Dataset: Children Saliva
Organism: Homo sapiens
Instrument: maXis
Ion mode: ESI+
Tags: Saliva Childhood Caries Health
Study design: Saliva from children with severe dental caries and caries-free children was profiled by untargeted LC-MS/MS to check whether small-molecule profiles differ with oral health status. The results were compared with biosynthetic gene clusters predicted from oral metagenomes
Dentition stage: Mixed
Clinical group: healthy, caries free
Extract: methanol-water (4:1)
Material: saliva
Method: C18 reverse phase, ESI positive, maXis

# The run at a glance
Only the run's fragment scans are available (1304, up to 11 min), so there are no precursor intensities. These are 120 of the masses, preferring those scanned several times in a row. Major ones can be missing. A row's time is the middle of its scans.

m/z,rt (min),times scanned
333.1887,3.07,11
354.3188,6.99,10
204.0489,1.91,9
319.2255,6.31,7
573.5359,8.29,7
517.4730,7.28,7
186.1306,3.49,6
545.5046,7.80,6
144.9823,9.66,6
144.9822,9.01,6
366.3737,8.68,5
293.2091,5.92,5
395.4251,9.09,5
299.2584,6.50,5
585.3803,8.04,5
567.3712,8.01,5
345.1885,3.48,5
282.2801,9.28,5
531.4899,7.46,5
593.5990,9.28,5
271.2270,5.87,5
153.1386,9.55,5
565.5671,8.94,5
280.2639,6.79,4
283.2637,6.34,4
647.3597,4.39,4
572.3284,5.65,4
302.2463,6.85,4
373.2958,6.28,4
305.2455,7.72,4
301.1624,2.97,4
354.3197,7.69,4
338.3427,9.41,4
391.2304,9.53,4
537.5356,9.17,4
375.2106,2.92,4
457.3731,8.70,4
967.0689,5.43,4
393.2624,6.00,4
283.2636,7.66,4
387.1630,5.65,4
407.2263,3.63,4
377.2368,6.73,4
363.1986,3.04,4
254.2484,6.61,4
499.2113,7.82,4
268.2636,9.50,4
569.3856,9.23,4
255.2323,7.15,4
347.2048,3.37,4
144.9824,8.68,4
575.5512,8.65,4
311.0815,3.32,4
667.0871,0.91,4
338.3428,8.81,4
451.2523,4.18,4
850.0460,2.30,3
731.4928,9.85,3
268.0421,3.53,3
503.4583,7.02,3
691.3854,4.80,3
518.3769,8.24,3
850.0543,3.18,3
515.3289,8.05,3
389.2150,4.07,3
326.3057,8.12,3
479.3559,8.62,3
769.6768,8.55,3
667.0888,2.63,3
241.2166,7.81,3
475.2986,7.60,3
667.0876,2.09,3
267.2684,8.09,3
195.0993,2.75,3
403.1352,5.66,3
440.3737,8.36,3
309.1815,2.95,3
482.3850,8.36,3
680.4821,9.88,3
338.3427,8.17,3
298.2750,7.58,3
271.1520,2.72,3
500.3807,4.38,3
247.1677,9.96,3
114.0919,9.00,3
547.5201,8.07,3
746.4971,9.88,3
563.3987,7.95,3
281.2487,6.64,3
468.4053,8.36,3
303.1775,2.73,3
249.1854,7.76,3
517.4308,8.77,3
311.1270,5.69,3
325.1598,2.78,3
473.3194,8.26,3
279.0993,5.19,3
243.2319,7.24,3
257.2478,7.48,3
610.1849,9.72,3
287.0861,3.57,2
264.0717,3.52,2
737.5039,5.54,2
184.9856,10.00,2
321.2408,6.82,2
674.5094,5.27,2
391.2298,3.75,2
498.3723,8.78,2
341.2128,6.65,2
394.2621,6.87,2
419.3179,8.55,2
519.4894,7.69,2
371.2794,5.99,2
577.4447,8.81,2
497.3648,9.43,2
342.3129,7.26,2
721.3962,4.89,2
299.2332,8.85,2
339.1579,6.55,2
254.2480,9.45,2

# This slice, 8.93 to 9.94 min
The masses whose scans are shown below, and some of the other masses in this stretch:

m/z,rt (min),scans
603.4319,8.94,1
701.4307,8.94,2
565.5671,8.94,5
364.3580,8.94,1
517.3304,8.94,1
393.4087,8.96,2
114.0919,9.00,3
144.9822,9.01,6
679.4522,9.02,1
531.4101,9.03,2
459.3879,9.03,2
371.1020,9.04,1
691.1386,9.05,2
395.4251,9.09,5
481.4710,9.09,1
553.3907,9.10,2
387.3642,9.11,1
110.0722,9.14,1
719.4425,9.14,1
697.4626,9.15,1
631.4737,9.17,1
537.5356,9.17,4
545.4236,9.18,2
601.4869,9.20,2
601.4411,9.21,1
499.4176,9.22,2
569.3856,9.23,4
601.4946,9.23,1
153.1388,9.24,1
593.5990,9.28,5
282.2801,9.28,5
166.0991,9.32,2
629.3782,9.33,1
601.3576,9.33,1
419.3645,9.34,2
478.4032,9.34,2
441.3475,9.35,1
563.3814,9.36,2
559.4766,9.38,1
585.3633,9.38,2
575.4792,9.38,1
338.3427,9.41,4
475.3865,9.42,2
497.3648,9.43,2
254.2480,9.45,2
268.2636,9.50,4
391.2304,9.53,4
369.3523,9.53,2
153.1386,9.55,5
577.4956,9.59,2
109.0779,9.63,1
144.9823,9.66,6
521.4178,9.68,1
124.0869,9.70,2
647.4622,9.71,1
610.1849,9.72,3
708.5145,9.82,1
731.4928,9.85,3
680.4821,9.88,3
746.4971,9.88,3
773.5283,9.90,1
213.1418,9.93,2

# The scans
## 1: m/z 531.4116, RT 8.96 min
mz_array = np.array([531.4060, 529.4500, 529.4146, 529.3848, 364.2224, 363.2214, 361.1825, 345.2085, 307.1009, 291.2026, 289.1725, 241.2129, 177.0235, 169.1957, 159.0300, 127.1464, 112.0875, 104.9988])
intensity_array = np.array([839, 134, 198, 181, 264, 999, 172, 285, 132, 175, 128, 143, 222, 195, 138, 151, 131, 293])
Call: The ion is C30H59O5S+. A better scan would help confirm this.

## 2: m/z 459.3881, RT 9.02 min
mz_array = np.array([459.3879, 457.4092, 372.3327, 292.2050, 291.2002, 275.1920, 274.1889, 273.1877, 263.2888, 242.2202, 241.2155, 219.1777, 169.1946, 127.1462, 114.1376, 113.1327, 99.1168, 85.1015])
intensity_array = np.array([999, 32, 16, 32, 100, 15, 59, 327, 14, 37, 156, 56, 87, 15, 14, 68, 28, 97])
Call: Ion formula probably C27H55O3S+. Confidence 0.70.
Peak formulas, by exact mass:
  85.1015 C6H13+
  99.1168 C7H15+
  113.1327 C8H17+
  169.1946 C12H25+
  219.1777 C12H27OS+
  241.2155 C15H29O2+
  273.1877 C15H29O2S+
  291.2002 C15H31O3S+
  459.3879 precursor
Candidates for C27H54O3S [M+H]+, with the chance of each:
  0.13 CCCCCCCCCCCCOC(=O)CCS(=O)CCCCCCCCCCCC (in silico)
  0.87 something else

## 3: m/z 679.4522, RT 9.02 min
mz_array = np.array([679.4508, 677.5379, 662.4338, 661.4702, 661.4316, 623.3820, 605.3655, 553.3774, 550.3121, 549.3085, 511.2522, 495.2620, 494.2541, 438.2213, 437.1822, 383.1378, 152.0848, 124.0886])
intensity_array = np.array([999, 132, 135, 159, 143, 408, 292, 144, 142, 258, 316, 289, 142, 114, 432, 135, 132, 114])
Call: Ion formula probably C42H64O5P+. A better scan would help confirm this.

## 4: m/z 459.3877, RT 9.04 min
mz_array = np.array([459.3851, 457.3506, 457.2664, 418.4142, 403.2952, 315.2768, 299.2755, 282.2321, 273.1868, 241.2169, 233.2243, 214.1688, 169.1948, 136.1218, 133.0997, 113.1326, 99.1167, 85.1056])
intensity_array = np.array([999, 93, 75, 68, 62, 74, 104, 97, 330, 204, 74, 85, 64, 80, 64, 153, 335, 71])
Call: Ion formula probably C27H55O3S+. A better scan would help confirm this.

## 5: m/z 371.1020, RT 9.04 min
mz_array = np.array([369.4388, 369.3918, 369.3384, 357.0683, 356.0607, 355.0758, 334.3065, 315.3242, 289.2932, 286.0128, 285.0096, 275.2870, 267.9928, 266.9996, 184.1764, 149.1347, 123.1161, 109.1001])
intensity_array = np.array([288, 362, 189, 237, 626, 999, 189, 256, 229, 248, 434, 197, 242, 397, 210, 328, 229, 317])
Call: Reads as siloxane background ion. A better scan would help confirm this. Confidence 0.93.

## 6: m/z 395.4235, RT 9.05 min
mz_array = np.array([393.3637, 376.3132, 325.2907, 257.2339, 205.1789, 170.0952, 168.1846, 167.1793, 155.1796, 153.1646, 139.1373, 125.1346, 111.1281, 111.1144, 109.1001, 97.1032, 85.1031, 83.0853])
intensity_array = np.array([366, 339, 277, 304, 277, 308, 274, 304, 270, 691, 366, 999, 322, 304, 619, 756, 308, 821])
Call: Ion formula probably C27H55O+. A better scan would help confirm this. Some main peaks are unassigned, so the spectrum may be mixed.

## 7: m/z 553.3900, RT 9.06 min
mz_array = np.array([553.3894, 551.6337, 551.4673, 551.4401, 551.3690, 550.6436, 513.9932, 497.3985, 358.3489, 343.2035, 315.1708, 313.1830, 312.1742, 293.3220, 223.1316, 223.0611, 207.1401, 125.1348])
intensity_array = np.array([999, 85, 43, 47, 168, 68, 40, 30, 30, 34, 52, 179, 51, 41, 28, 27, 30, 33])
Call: Ion formula probably C33H54NaO5+. A better scan would help confirm this.

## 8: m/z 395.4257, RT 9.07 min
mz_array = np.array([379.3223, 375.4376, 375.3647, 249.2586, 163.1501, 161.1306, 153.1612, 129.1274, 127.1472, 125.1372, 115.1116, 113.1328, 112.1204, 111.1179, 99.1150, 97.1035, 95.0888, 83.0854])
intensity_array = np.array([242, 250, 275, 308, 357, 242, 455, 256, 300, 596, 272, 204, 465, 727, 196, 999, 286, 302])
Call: Ion formula probably C27H55O+. A better scan would help confirm this. Some main peaks are unassigned, so the spectrum may be mixed.

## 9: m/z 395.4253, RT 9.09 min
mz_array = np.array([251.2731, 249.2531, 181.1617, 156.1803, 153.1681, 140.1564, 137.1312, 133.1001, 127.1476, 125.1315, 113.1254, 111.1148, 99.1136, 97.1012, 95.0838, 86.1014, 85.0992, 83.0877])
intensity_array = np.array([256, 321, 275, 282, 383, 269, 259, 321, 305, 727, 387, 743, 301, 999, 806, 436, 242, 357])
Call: Ion formula probably C27H55O+. Some main peaks are unassigned, so the spectrum may be mixed.

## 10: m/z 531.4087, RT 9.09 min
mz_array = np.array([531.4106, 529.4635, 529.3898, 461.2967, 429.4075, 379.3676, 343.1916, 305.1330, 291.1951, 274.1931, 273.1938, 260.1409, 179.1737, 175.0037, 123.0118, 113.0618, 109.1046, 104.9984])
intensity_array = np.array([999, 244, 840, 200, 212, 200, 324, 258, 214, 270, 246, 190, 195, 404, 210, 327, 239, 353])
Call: Ion formula probably C30H59O5S+.

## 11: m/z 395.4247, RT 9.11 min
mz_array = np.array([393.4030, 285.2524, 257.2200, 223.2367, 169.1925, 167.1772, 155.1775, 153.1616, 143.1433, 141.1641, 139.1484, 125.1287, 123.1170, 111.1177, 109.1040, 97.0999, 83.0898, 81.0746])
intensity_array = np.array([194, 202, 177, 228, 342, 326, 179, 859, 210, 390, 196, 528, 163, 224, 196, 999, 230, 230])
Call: Ion formula probably C27H55O+. A better scan would help confirm this. Some main peaks are unassigned, so the spectrum may be mixed.

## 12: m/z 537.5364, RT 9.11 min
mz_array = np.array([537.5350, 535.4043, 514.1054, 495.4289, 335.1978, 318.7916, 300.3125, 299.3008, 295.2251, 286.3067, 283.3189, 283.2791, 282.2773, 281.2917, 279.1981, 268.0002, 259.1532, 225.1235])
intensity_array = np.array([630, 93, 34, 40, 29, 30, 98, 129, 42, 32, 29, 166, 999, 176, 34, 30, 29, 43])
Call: Likely formula C34H68N2O2 ([M+H]+, ion C34H69N2O2+). A better scan would help confirm this. Confidence 0.78.
Peak formulas, by exact mass:
  282.2773 C18H36NO+
  537.5350 precursor
Candidates for C34H68N2O2 [M+H]+, with the chance of each:
  0.16 N-[2-(hexadecanoylamino)ethyl]hexadecanamide, CCCCCCCCCCCCCCCC(=O)NCCNC(=O)CCCCCCCCCCCCCCC
  0.05 2-hexyl-N-[2-(2-hexyldecanoylamino)ethyl]decanamide, CCCCCCCCC(CCCCCC)C(=O)NCCNC(=O)C(CCCCCC)CCCCCCCC
  0.79 something else

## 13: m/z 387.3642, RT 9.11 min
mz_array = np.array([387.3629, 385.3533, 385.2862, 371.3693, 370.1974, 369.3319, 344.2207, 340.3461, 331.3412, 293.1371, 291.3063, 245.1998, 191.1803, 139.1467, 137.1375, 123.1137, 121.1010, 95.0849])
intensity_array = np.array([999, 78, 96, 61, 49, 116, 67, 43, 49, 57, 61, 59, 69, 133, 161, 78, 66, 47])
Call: Ion formula probably C27H47O+. A better scan would help confirm this.

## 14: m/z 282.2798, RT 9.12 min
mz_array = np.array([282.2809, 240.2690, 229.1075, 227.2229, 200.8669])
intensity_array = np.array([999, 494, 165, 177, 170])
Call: Likely formula C18H35NO ([M+H]+, ion C18H36NO+). Confidence 0.70.
Peak formulas, by exact mass:
  240.2690 C16H34N+ loss of C2H2O
  282.2809 precursor

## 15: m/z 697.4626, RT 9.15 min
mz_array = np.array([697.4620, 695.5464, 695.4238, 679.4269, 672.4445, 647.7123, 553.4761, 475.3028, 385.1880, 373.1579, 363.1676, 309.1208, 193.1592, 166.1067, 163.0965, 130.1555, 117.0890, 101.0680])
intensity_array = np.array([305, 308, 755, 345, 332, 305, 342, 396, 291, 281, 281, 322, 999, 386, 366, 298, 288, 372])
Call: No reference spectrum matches. Formula: undetermined.

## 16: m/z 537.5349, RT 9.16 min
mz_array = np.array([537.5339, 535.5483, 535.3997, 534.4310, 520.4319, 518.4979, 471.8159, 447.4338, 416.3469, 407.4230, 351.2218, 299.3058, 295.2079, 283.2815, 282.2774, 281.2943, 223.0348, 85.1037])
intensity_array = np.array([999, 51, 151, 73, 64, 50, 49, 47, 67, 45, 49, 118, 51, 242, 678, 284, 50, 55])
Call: Ion formula probably C34H69N2O2+. Confidence 0.69.
Peak formulas, by exact mass:
  281.2943 C18H37N2+
  282.2774 C18H36NO+
  299.3058 C18H39N2O+
  407.4230 C28H55O+
  537.5339 precursor
Candidates for C34H68N2O2 [M+H]+, with the chance of each:
  0.29 N-[2-(hexadecanoylamino)ethyl]hexadecanamide, CCCCCCCCCCCCCCCC(=O)NCCNC(=O)CCCCCCCCCCCCCCC
  0.04 2-hexyl-N-[2-(2-hexyldecanoylamino)ethyl]decanamide, CCCCCCCCC(CCCCCC)C(=O)NCCNC(=O)C(CCCCCC)CCCCCCCC
  0.67 something else

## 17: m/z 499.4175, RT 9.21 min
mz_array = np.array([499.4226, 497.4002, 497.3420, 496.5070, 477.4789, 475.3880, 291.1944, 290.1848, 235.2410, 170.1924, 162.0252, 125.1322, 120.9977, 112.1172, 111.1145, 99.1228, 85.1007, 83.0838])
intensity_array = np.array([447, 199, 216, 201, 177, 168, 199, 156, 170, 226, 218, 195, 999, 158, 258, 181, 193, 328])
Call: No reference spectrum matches. Formula: undetermined. Low-mass fragments fit 125.1322 C9H17+, 85.1007 C6H13+.

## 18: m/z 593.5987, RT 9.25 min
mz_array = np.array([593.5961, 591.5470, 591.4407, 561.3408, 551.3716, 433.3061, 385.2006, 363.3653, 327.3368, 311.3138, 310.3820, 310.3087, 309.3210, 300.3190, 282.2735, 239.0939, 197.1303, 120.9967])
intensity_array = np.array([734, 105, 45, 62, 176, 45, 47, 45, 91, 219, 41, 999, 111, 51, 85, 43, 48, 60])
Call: [M+H]+ of C38H76N2O2; a weak lead is CCCCCCCCCCCCCCCCCC(=O)NCCNC(=O)CCCCCCCCCCCCCCCCC or something close to it. Confidence 0.51. Likely class: Fatty Acyls.
Peak formulas, by exact mass:
  310.3087 C20H40NO+
  327.3368 C20H43N2O+
  593.5961 precursor

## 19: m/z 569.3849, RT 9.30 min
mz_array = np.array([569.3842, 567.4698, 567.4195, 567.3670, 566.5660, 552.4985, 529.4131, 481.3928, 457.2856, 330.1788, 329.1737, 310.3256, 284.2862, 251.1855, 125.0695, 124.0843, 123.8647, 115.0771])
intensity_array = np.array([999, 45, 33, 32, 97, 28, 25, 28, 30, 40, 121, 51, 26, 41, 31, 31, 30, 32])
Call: Ion formula probably C30H58NaO6S+. Another ion of the same compound would help confirm this.

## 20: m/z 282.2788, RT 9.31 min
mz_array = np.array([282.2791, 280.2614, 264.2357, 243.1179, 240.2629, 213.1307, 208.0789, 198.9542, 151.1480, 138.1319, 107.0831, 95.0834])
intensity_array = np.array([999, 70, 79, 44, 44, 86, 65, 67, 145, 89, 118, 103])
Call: The ion is C18H36NO+.

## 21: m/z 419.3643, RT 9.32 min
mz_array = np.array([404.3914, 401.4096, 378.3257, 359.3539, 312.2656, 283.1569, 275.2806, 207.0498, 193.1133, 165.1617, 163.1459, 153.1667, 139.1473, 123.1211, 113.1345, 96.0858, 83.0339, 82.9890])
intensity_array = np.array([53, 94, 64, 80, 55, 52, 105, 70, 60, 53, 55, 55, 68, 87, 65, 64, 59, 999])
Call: Ion formula probably C24H52O3P+. Confidence 0.57.
Peak formulas, by exact mass:
  82.9890 H4O3P+
  139.1473 C10H19+
Candidates for C24H51O3P [M+H]+, with the chance of each:
  0.29 tris(2-ethylhexyl) phosphite, CCCCC(CC)COP(OCC(CC)CCCC)OCC(CC)CCCC
  0.07 tris(2,2,4-trimethylpentyl) phosphite, CC(C)CC(C)(C)COP(OCC(C)(C)CC(C)C)OCC(C)(C)CC(C)C
  0.06 trioctyl phosphite, CCCCCCCCOP(OCCCCCCCC)OCCCCCCCC
  0.06 tris(6-methylheptyl) phosphite, CC(C)CCCCCOP(OCCCCCC(C)C)OCCCCCC(C)C
  0.52 something else

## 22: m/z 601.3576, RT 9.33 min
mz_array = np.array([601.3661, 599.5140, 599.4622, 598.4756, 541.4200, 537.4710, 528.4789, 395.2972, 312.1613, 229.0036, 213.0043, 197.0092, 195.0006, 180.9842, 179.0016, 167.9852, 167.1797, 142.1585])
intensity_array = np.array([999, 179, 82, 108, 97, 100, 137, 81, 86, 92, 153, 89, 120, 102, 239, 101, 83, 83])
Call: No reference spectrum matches. Formula: undetermined. Low-mass fragments fit 167.1797 C12H23+, 142.1585 C9H20N+.

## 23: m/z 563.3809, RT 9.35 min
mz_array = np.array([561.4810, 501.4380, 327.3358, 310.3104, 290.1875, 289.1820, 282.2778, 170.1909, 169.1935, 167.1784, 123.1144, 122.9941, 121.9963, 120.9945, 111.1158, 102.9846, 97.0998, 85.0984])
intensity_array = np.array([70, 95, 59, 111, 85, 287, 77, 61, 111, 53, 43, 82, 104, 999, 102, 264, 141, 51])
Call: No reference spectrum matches. Formula: undetermined. Low-mass fragments fit 170.1909 C11H24N+, 167.1784 C12H23+, 111.1158 C8H15+.

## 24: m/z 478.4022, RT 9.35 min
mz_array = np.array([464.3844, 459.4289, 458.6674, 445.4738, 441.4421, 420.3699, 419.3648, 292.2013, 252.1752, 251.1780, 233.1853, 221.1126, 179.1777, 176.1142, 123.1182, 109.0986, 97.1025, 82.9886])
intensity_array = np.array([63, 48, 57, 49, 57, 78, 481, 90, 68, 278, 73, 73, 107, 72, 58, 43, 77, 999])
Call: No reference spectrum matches. Formula candidates: C26H57NO4P+ 0.17.

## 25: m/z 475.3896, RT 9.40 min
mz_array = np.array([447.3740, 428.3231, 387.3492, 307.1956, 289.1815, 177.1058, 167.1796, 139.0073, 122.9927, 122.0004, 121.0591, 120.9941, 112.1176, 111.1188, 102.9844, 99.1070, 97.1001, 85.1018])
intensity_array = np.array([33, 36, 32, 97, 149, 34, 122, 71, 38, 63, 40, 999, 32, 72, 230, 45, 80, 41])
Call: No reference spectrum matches. Formula: undetermined. Low-mass fragments fit 167.1796 C12H23+, 97.1001 C7H13+.

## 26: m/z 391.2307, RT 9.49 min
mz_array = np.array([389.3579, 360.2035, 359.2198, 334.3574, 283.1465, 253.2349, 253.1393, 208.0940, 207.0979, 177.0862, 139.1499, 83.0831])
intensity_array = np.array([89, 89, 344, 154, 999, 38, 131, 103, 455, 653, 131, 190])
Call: Best structure, with high confidence: Hexa(methoxymethyl)melamine, COCN(COC)c1nc(N(COC)COC)nc(N(COC)COC)n1 (C15H30N6O6, [M+H]+). Confidence 0.98. Likely class: Organonitrogen compounds.
Peak formulas, by exact mass:
  177.0862 C6H13N2O4+
  253.1393 C9H21N2O6+
Candidates for C15H30N6O6 [M+H]+, with the chance of each:
  0.98 Hexa(methoxymethyl)melamine, COCN(COC)c1nc(N(COC)COC)nc(N(COC)COC)n1
  0.02 something else

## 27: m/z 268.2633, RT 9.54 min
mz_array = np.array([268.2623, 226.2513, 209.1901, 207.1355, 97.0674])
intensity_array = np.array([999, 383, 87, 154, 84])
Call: The ion is C17H34NO+. Confidence 0.97.
Peak formulas, by exact mass:
  209.1901 C14H25O+ loss of C3H9N
  226.2513 C15H32N+ loss of C2H2O
  268.2623 precursor

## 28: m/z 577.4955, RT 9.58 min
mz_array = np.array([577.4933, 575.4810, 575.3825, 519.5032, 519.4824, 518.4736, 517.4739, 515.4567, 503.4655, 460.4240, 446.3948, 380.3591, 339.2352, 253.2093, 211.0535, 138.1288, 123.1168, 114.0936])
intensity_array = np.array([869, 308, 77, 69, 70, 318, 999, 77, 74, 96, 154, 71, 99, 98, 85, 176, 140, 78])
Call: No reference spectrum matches. Formula: undetermined. Losses from the precursor: C2H4O2 to 517.4739. Low-mass fragments fit 123.1168 C9H15+.

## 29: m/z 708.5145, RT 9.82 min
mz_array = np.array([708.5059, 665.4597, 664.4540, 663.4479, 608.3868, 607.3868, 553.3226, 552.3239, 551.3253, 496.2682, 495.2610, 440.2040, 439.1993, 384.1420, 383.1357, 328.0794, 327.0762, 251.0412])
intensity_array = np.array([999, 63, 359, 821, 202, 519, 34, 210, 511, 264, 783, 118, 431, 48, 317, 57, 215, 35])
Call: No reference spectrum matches. Formula candidates: C37H75NO9P+ 0.13.

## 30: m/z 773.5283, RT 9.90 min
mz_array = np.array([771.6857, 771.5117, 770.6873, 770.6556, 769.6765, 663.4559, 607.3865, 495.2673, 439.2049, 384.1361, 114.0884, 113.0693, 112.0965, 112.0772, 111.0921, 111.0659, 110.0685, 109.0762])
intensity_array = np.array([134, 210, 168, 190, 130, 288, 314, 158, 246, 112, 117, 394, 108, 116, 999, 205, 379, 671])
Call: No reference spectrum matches. Formula: undetermined. Low-mass fragments fit 111.0921 C6H11N2+, 111.0659 C4H7N4+, 109.0762 C6H9N2+.

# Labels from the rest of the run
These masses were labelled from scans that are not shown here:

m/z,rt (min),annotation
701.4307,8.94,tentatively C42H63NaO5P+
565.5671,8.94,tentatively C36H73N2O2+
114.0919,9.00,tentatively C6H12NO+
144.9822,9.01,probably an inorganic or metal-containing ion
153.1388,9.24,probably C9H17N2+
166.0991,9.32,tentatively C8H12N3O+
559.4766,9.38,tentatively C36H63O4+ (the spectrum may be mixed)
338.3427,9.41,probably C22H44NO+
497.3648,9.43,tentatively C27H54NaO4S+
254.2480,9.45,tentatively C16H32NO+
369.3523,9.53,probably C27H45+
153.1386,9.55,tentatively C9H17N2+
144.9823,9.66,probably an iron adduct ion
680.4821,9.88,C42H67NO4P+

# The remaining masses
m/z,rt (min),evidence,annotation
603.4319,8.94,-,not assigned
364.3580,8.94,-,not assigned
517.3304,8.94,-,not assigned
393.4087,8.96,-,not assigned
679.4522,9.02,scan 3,tentatively C42H64O5P+
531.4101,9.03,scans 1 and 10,probably C30H59O5S+
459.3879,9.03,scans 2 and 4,tentatively C27H55O3S+
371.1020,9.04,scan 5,probably a siloxane background ion
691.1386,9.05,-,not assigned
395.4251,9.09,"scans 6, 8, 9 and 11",tentatively C27H55O+ (the spectrum may be mixed)
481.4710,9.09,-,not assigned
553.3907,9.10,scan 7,tentatively C33H54NaO5+
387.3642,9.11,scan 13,tentatively C27H47O+
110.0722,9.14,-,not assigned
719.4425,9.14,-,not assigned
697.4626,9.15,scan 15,not assigned
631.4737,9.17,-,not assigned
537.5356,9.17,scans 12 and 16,probably C34H68N2O2 [M+H]+
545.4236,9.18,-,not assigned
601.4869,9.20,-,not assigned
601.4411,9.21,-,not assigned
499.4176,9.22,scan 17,not assigned
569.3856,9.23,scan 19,tentatively C30H58NaO6S+
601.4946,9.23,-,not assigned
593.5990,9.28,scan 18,"tentatively CCCCCCCCCCCCCCCCCC(=O)NCCNC(=O)CCCCCCCCCCCCCCCCC or an isomer, C38H76N2O2 [M+H]+, usually a lab contaminant"
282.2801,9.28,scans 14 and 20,probably C18H35NO [M+H]+
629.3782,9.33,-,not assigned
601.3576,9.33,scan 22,not assigned
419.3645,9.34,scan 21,tentatively C24H52O3P+
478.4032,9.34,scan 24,not assigned
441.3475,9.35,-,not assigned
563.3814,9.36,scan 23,not assigned
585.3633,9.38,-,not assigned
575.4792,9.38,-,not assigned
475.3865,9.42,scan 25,not assigned
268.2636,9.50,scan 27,C17H34NO+
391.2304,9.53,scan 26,"Hexa(methoxymethyl)melamine, C15H30N6O6 [M+H]+, usually a lab contaminant"
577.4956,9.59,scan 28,not assigned
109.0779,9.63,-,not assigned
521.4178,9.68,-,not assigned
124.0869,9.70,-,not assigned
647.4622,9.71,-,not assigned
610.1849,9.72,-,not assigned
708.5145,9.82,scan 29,not assigned
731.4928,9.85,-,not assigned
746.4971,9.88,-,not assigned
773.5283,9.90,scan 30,not assigned
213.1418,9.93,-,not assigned